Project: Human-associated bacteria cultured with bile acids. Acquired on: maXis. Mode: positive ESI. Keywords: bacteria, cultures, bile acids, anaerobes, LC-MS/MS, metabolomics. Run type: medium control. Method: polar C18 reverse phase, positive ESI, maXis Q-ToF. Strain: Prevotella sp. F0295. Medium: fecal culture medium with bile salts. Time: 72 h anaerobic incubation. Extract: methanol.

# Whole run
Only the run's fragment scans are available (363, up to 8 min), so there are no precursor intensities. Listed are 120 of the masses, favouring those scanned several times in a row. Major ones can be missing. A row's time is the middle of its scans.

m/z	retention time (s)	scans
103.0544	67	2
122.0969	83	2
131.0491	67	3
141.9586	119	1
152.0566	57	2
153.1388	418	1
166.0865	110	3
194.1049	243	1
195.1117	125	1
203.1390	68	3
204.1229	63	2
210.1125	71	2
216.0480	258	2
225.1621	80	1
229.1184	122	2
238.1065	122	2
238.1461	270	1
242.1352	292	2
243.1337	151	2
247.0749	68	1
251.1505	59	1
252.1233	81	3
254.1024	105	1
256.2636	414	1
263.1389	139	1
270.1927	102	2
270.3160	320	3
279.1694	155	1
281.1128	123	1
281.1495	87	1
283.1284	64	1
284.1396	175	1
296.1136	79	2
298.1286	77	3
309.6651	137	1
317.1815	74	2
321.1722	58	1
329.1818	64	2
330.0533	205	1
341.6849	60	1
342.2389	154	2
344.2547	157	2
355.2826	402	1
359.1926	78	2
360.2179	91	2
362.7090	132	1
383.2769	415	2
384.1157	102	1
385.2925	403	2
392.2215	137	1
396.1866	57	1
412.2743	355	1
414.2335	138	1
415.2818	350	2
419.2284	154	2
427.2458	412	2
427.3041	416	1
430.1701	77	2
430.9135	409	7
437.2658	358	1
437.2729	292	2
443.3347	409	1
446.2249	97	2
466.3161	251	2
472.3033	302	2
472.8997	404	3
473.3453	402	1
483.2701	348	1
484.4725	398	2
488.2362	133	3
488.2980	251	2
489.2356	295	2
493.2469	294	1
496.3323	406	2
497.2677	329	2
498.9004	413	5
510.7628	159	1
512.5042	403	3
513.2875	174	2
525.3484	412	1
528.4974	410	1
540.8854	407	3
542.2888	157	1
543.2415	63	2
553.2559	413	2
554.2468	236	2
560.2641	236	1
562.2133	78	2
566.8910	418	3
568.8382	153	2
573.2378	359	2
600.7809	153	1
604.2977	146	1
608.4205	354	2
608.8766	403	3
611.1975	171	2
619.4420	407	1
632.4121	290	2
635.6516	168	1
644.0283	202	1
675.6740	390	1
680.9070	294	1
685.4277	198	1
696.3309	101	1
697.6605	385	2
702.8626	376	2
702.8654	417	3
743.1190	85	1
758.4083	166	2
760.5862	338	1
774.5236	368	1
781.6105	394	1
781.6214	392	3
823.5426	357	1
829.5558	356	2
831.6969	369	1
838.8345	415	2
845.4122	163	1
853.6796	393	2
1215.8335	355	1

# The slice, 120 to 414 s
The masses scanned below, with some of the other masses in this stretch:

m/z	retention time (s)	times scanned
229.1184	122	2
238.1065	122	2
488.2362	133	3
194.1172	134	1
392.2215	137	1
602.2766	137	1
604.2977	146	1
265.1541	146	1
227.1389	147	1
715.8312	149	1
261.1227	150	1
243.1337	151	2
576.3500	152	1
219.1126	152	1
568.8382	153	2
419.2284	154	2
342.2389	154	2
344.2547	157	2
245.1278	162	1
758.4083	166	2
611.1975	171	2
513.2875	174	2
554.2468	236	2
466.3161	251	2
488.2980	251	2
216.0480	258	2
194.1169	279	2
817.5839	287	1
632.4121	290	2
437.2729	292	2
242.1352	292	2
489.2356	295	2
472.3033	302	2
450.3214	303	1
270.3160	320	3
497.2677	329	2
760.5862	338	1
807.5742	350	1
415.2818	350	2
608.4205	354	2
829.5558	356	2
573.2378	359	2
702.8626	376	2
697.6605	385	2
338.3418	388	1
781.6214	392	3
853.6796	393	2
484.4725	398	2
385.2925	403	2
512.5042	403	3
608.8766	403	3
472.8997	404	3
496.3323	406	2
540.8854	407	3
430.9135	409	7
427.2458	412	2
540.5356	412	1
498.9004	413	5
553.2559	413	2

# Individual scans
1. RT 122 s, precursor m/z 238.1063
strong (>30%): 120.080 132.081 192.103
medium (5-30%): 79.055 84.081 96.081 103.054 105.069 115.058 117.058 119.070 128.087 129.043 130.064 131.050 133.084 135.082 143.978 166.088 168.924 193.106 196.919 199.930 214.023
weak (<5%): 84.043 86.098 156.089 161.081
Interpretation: Likely formula C12H15NO4 ([M+H]+, ion C12H16NO4+). Confidence 0.95. Class: Carboxylic acids and derivatives.
Peaks:
  79.055 C6H7+ (loss of C6H9NO4)
  84.081 C5H10N+ (loss of C7H6O4)
  96.081 C6H10N+ (loss of C6H6O4)
  103.054 C8H7+ (loss of C4H9NO4)
  117.058 C8H7N+•
  119.070 C5H11O3+ (loss of C7H5NO)
  120.080 C8H10N+ (loss of C4H6O4)
  130.064 C9H8N+ (loss of C3H8O4)
  131.050 C9H7O+ (loss of C3H9NO3)
  132.081 C9H10N+ (loss of C3H6O4)
  161.081 C7H13O4+ (loss of C5H3N)
  192.103 C11H14NO2+ (loss of CH2O2)
Ranked candidates for C12H15NO4 [M+H]+:
  2-[(2-methoxyacetyl)amino]-3-phenylpropanoic acid, COCC(=O)NC(Cc1ccccc1)C(=O)O (13%)
  N-lactoyl-phenylalanine, CC(O)C(=O)NC(Cc1ccccc1)C(=O)O (6%)
  not listed (81%)

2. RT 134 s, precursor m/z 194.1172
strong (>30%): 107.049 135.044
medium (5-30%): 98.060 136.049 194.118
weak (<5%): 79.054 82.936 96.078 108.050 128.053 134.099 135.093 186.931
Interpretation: The ion is C11H16NO2+. Confidence 1.00.
Peaks:
  98.060 C5H8NO+ (loss of C6H8O)
  107.049 C7H7O+ (loss of C4H9NO)
  135.044 C8H7O2+ (loss of C3H9N)
  194.118 C11H16NO2+ (precursor)
Ranked candidates:
  (4-carboxyphenyl)methyl-trimethylazanium, C[N+](C)(C)Cc1ccc(C(=O)O)cc1 as [M]+ (14%)
  2-phenyl-2-(trimethylazaniumyl)acetate, C[N+](C)(C)C(C(=O)[O-])c1ccccc1 as [M+H]+ (3%)
  C[N+](C)(C)CC(=O)c1ccc(O)cc1 as [M]+ (in silico) (3%)
  not listed (80%)

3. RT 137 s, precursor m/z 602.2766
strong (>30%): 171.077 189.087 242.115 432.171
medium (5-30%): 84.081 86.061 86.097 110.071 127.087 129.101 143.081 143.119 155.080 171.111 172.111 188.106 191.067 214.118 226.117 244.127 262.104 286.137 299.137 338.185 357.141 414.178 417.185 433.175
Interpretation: Likely formula C24H39N7O11 ([M+H]+, ion C24H40N7O11+). Confidence 0.94.
Peaks:
  84.081 C5H10N+
  86.061 C4H8NO+
  86.097 C5H12N+
  110.071 C5H8N3+
  127.087 C6H11N2O+
  143.081 C6H11N2O2+
  143.119 C7H15N2O+
  155.080 C5H9N5O+•
  171.077 C7H11N2O3+
  172.111 C12H14N+
  189.087 C7H13N2O4+
  214.118 C9H16N3O3+
  338.185 C17H26N2O5+•
  414.178 C19H28NO9+ (loss of C5H12N6O2)

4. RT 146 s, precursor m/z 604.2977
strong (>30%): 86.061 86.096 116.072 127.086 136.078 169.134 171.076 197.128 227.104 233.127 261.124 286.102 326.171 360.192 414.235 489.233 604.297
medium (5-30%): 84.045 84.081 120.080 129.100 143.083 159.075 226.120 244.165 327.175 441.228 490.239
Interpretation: Likely beta-casochemotide-1, CC(C)C(NC(=O)C1CCCN1C(=O)C(N)Cc1ccc(O)cc1)C(=O)NC(CCC(=O)O)C(=O)N1CCCC1C(=O)O or a close isomer (C29H41N5O9, [M+H]+). Confidence 0.72. Class: Polypeptides.
Peaks:
  84.045 C4H6NO+
  84.081 C5H10N+
  86.096 C5H12N+
  116.072 C5H10NO2+
  127.086 C6H11N2O+
  143.083 C6H11N2O2+
  169.134 C9H17N2O+
  171.076 C7H11N2O3+
  197.128 C10H17N2O2+
  226.120 C10H16N3O3+
  227.104 C10H15N2O4+
  244.165 C11H22N3O3+
  261.124 C14H17N2O3+
  286.102 C11H16N3O6+
  326.171 C15H24N3O5+
  360.192 C19H26N3O4+
  414.235 C18H32N5O6+ (loss of C11H10O3)
  489.233 C24H33N4O7+ (loss of C5H9NO2)
  604.297 C29H42N5O9+ (precursor)

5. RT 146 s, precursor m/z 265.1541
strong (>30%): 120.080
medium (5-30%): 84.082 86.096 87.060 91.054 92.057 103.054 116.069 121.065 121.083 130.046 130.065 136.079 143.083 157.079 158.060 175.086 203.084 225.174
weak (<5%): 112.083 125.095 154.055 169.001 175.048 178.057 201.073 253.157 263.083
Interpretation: The ion is C14H21N2O3+.

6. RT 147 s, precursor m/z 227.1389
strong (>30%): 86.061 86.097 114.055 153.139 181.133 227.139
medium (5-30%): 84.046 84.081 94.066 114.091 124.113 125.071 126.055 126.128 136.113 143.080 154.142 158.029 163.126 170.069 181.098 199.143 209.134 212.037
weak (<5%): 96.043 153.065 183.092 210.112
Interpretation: C11H18N2O3, [M+H]+: cyclo(L-Leu-L-4-Hyp) or an isomer (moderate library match). CC(C)CC1NC(=O)C2CC(O)CN2C1=O. Belongs to Organic acids and derivatives > Carboxylic acids and derivatives.
Peaks:
  86.061 C4H8NO+ (loss of C7H11NO2)
  86.097 C5H12N+ (loss of C6H7NO3)
  114.055 C5H8NO2+ (loss of C6H11NO)
  114.091 C6H12NO+ (loss of C5H7NO2)
  124.113 C8H14N+ (loss of C3H5NO3)
  136.113 C9H14N+ (loss of C2H5NO3)
  153.139 C9H17N2+ (loss of C2H2O3)
  170.069 C7H10N2O3+•
  181.133 C10H17N2O+ (loss of CH2O2)
  210.112 C11H16NO3+ (loss of NH3)
  227.139 C11H19N2O3+ (precursor)

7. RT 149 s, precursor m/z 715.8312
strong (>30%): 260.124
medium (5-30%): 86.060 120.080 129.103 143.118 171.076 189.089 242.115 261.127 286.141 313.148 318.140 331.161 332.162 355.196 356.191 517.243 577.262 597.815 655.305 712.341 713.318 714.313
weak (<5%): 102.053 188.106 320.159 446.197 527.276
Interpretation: By mass alone: 171.076 C7H11N2O3+, 129.103 C6H13N2O+, 120.080 C8H10N+, 86.060 C4H8NO+.

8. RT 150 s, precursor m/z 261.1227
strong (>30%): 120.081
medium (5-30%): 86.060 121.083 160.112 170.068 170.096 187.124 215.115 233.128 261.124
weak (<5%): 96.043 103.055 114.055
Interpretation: Level 3: C14H16N2O3 | [M+H]+ | cyclo(Phe-4-Hyp) or isomer | O=C1NC(Cc2ccccc2)C(=O)N2CC(O)CC12 The spectrum does not separate it from cyclo(-L-Phe-D-6-Hyp) (O=C1C(Cc2ccccc2)NC(=O)C2(O)CCCN12). (Organic acids and derivatives / Carboxylic acids and derivatives).
Peaks:
  103.055 C8H7+ (loss of C6H10N2O3)
  114.055 C5H8NO2+ (loss of C9H9NO)
  120.081 C8H10N+ (loss of C6H7NO3)
  170.068 C7H10N2O3+•
  187.124 C12H15N2+ (loss of C2H2O3)
  233.128 C13H17N2O2+ (loss of CO)
  261.124 C14H17N2O3+ (precursor)

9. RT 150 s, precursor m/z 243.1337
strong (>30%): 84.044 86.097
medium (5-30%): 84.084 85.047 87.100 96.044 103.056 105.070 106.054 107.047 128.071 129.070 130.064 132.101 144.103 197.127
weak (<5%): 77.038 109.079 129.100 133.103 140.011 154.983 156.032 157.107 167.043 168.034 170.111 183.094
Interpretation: The ion is C11H19N2O4+. Confidence 1.00. Class: Carboxylic acids and derivatives.
Peaks:
  84.044 C4H6NO+ (loss of C7H13NO3)
  86.097 C5H12N+ (loss of C6H7NO4)
  96.044 C5H6NO+ (loss of C6H13NO3)
  105.070 C8H9+ (loss of C3H10N2O4)
  128.071 C6H10NO2+ (loss of C5H9NO2)
  129.070 C10H9+
  132.101 C6H14NO2+ (loss of C5H5NO2)

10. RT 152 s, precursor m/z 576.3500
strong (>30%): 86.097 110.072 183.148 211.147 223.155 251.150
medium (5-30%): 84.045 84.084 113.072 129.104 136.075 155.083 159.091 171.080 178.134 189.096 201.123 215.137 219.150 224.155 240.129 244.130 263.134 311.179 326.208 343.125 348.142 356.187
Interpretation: Likely formula C28H45N7O6 ([M+H]+, ion C28H46N7O6+). Confidence 0.94. Class: Polypeptides.
Peaks:
  84.045 C4H6NO+
  86.097 C5H12N+
  110.072 C5H8N3+
  136.075 C8H10NO+
  159.091 C10H11N2+
  171.080 C12H11O+
  178.134 C10H16N3+
  211.147 C16H19+
  219.150 C13H19N2O+
  224.155 C17H20+•
  240.129 C6H18N5O5+
  263.134 C9H19N4O5+
  343.125 C11H17N7O6+•
  348.142 C14H18N7O4+
  356.187 C21H26NO4+
Ranked candidates for C28H45N7O6 [M+H]+:
  CC(C)CC(NC(=O)C1CCCN1C(=O)C(CC(C)C)NC(=O)C(N)Cc1cnc[nH]1)C(=O)N1CCCC1C(=O)O (5%)
  CCC(C)C(NC(=O)C1CCCN1C(=O)C(NC(=O)C(N)Cc1cnc[nH]1)C(C)CC)C(=O)N1CCCC1C(=O)O (in silico) (4%)
  CC(C)CC(N)C(=O)NC(Cc1cnc[nH]1)C(=O)N1CCCC1C(=O)NC(CC(C)C)C(=O)N1CCCC1C(=O)O (in silico) (3%)
  not listed (88%)

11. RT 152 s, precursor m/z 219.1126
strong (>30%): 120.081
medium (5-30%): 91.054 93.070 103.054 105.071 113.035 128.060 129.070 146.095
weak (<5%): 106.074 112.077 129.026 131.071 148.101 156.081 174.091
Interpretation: Likely formula C12H14N2O2 ([M+H]+, ion C12H15N2O2+). Confidence 0.95. Class: Carboxylic acids and derivatives.
Peaks:
  91.054 C7H7+ (loss of C5H8N2O2)
  93.070 C7H9+ (loss of C5H6N2O2)
  103.054 C8H7+ (loss of C4H8N2O2)
  113.035 C4H5N2O2+ (loss of C8H10)
  120.081 C8H10N+ (loss of C4H5NO2)
  129.070 C10H9+ (loss of C2H6N2O2)
  174.091 C11H12NO+ (loss of CH3NO)
Ranked candidates for C12H14N2O2 [M+H]+:
  Cyclo(L-Phe-Ala), CC1NC(=O)C(Cc2ccccc2)NC1=O (45%)
  not listed (55%)

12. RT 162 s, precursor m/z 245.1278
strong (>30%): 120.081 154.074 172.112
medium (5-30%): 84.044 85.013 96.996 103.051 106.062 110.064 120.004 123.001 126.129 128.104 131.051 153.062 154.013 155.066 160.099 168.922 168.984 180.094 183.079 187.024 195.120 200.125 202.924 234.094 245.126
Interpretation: The ion is C14H17N2O2+. Confidence 1.00. Class: Carboxylic acids and derivatives.
Peaks:
  84.044 C4H6NO+ (loss of C10H11NO)
  103.051 C3H7N2O2+ (loss of C11H10)
  120.081 C8H10N+ (loss of C6H7NO2)
  154.074 C7H10N2O2+•
  172.112 C12H14N+ (loss of C2H3NO2)
  245.126 C14H17N2O2+ (precursor)
Ranked candidates for C14H16N2O2 [M+H]+:
  cyclo(L-Phe-D-Pro), O=C1NC(Cc2ccccc2)C(=O)N2CCCC12 (26%)
  not listed (74%)

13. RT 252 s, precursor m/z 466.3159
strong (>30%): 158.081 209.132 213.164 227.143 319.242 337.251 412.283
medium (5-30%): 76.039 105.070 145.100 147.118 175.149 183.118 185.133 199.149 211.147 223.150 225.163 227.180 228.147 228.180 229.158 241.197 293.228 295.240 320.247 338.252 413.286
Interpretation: C26H43NO6, seen as [M+H]+. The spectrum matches glycocholic acid, CC(CCC(=O)NCC(=O)O)C1CCC2C3C(O)CC4CC(O)CCC4(C)C3CC(O)C12C (MSI level 2). Compound class: Steroids and steroid derivatives.
Peaks:
  76.039 C2H6NO2+
  105.070 C8H9+
  145.100 C11H13+
  158.081 C7H12NO3+
  175.149 C13H19+
  185.133 C14H17+
  199.149 C15H19+
  209.132 C16H17+
  211.147 C16H19+
  213.164 C16H21+
  225.163 C17H21+
  227.143 C16H19O+
  227.180 C17H23+
  229.158 C16H21O+
  241.197 C18H25+
  319.242 C24H31+
  337.251 C24H33O+
  412.283 C26H38NO3+ (loss of 3 H2O)

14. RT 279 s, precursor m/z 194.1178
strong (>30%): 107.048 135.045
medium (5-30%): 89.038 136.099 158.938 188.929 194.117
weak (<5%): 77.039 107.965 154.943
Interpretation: The ion is C11H16NO2+. Confidence 0.99.
Peaks:
  77.039 C6H5+ (loss of C5H11NO2)
  89.038 C7H5+ (loss of C4H11NO2)
  135.045 C8H7O2+ (loss of C3H9N)
  194.117 C11H16NO2+ (precursor)

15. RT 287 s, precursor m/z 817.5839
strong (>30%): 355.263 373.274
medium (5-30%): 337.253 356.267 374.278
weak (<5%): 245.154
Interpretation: The ion is C48H81O10+. Confidence 1.00. Class: Steroids and steroid derivatives.
Peaks:
  337.253 C24H33O+
  355.263 C24H35O2+
  373.274 C24H37O3+

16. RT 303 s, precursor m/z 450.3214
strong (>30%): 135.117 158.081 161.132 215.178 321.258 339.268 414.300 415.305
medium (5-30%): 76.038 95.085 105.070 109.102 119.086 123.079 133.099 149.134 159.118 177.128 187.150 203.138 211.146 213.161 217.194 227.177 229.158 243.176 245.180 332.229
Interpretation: C26H43NO5, [M+H]+: glycodeoxycholic acid or an isomer (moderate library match). CC(CCC(=O)NCC(=O)O)C1CCC2C3CCC4CC(O)CCC4(C)C3CC(O)C12C. Class: Lipids and lipid-like molecules / Steroids and steroid derivatives.
Peaks:
  76.038 C2H6NO2+
  95.085 C7H11+
  109.102 C8H13+
  119.086 C9H11+
  135.117 C10H15+
  149.134 C11H17+
  158.081 C7H12NO3+
  159.118 C12H15+
  161.132 C12H17+
  177.128 C12H17O+
  229.158 C16H21O+
  321.258 C24H33+
  339.268 C24H35O+
  414.300 C26H40NO3+ (loss of 2 H2O)

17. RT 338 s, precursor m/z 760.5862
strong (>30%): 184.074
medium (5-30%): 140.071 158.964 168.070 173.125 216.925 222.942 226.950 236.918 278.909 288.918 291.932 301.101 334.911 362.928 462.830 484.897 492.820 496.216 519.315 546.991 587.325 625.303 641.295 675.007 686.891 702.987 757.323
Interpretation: [M+H]+ of PC 34:1, C42H82NO8P (rule-based lipid annotation).
Peaks:
  140.071 C7H10NO2+
  184.074 C5H15NO4P+

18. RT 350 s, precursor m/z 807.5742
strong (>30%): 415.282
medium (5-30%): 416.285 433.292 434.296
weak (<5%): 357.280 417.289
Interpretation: The ion is C48H80NaO8+. Confidence 1.00. Class: Steroids and steroid derivatives.
Peaks:
  415.282 C24H40NaO4+
  433.292 C24H42NaO5+

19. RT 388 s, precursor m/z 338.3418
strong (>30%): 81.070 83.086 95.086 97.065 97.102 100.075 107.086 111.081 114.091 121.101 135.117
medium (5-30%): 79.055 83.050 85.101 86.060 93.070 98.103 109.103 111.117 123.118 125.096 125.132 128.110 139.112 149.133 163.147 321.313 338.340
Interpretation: The ion is C22H44NO+. Confidence 1.00. Class: Fatty Acyls.
Peaks:
  79.055 C6H7+
  81.070 C6H9+
  83.050 C5H7O+
  83.086 C6H11+
  85.101 C6H13+
  86.060 C4H8NO+
  93.070 C7H9+
  95.086 C7H11+
  97.065 C6H9O+
  97.102 C7H13+
  100.075 C5H10NO+
  107.086 C8H11+
  111.081 C7H11O+
  111.117 C8H15+
  114.091 C6H12NO+
  121.101 C9H13+
  123.118 C9H15+
  125.096 C8H13O+
  125.132 C9H17+
  135.117 C10H15+
  139.112 C9H15O+ (loss of C13H29N)
  149.133 C11H17+
  163.147 C12H19+
  338.340 C22H44NO+ (precursor)

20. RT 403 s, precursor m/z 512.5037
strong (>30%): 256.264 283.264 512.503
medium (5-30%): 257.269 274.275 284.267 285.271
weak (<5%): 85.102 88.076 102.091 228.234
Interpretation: The ion is C32H66NO3+. Confidence 0.99.
Peaks:
  88.076 C4H10NO+
  102.091 C5H12NO+
  228.234 C14H30NO+
  256.264 C16H34NO+
  274.275 C16H36NO2+
  283.264 C18H35O2+
  512.503 C32H66NO3+ (precursor)

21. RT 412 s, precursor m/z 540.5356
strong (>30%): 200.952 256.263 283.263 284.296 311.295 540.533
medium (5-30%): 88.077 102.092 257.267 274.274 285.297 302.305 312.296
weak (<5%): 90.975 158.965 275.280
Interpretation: The ion is C34H70NO3+. Confidence 0.99.
Peaks:
  102.092 C5H12NO+
  256.263 C16H34NO+
  274.274 C16H36NO2+
  283.263 C18H35O2+
  284.296 C18H38NO+
  302.305 C18H40NO2+
  311.295 C20H39O2+
  540.533 C34H70NO3+ (precursor)

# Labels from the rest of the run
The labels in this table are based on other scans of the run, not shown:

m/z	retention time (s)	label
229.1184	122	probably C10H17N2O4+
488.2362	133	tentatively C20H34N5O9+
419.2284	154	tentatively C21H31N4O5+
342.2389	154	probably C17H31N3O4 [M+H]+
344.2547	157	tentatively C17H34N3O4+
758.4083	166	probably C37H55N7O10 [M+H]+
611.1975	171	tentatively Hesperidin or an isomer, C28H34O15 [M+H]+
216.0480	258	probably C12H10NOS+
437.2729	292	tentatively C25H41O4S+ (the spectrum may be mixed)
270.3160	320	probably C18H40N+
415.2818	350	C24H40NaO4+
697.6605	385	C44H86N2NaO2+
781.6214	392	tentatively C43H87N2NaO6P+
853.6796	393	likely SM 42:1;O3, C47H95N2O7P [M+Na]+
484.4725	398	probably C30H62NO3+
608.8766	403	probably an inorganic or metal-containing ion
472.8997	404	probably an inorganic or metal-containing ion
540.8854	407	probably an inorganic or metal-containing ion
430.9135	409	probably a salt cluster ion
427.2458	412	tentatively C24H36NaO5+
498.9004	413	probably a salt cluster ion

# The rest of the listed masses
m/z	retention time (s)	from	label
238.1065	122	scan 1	probably C12H15NO4 [M+H]+
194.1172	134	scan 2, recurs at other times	C11H16NO2+ (perhaps background, or a peak's tail)
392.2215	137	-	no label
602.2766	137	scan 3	probably C24H39N7O11 [M+H]+
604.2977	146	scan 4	likely beta-casochemotide-1 or an isomer, C29H41N5O9 [M+H]+
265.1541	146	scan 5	probably C14H21N2O3+
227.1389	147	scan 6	tentatively cyclo(L-Leu-L-4-Hyp) or an isomer, C11H18N2O3 [M+H]+
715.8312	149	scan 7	no label
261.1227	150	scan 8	tentatively cyclo(Phe-4-Hyp) or an isomer, C14H16N2O3 [M+H]+
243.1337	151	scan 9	C11H19N2O4+
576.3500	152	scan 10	probably C28H45N7O6 [M+H]+
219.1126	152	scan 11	probably C12H14N2O2 [M+H]+
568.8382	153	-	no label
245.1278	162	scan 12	C14H17N2O2+
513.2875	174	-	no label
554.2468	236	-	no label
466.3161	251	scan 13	putatively glycocholic acid, C26H43NO6 [M+H]+
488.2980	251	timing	probably [M+Na]+ of the molecule that gives 466.3161 (putatively glycocholic acid)
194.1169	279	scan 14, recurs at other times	C11H16NO2+ (perhaps background, or a peak's tail)
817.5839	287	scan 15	C48H81O10+
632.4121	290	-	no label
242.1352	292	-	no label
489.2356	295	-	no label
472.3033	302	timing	probably [M+Na]+ of the molecule that gives 450.3214 (tentatively glycodeoxycholic acid or an isomer)
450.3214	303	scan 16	tentatively glycodeoxycholic acid or an isomer, C26H43NO5 [M+H]+
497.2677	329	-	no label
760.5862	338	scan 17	PC 34:1, C42H82NO8P [M+H]+
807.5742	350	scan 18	C48H80NaO8+
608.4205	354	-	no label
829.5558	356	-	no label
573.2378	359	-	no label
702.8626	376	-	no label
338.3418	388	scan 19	C22H44NO+
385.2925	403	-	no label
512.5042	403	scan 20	C32H66NO3+
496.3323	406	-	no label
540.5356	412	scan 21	C34H70NO3+
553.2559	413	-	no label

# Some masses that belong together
- At 251 s, 2 masses probably come from one molecule, putatively glycocholic acid (C26H43NO6): 466.3161 [M+H]+ and 488.2980 [M+Na]+.
- At 303 s, 2 masses probably come from one molecule, tentatively glycodeoxycholic acid or an isomer (C26H43NO5): 450.3214 [M+H]+ and 472.3033 [M+Na]+.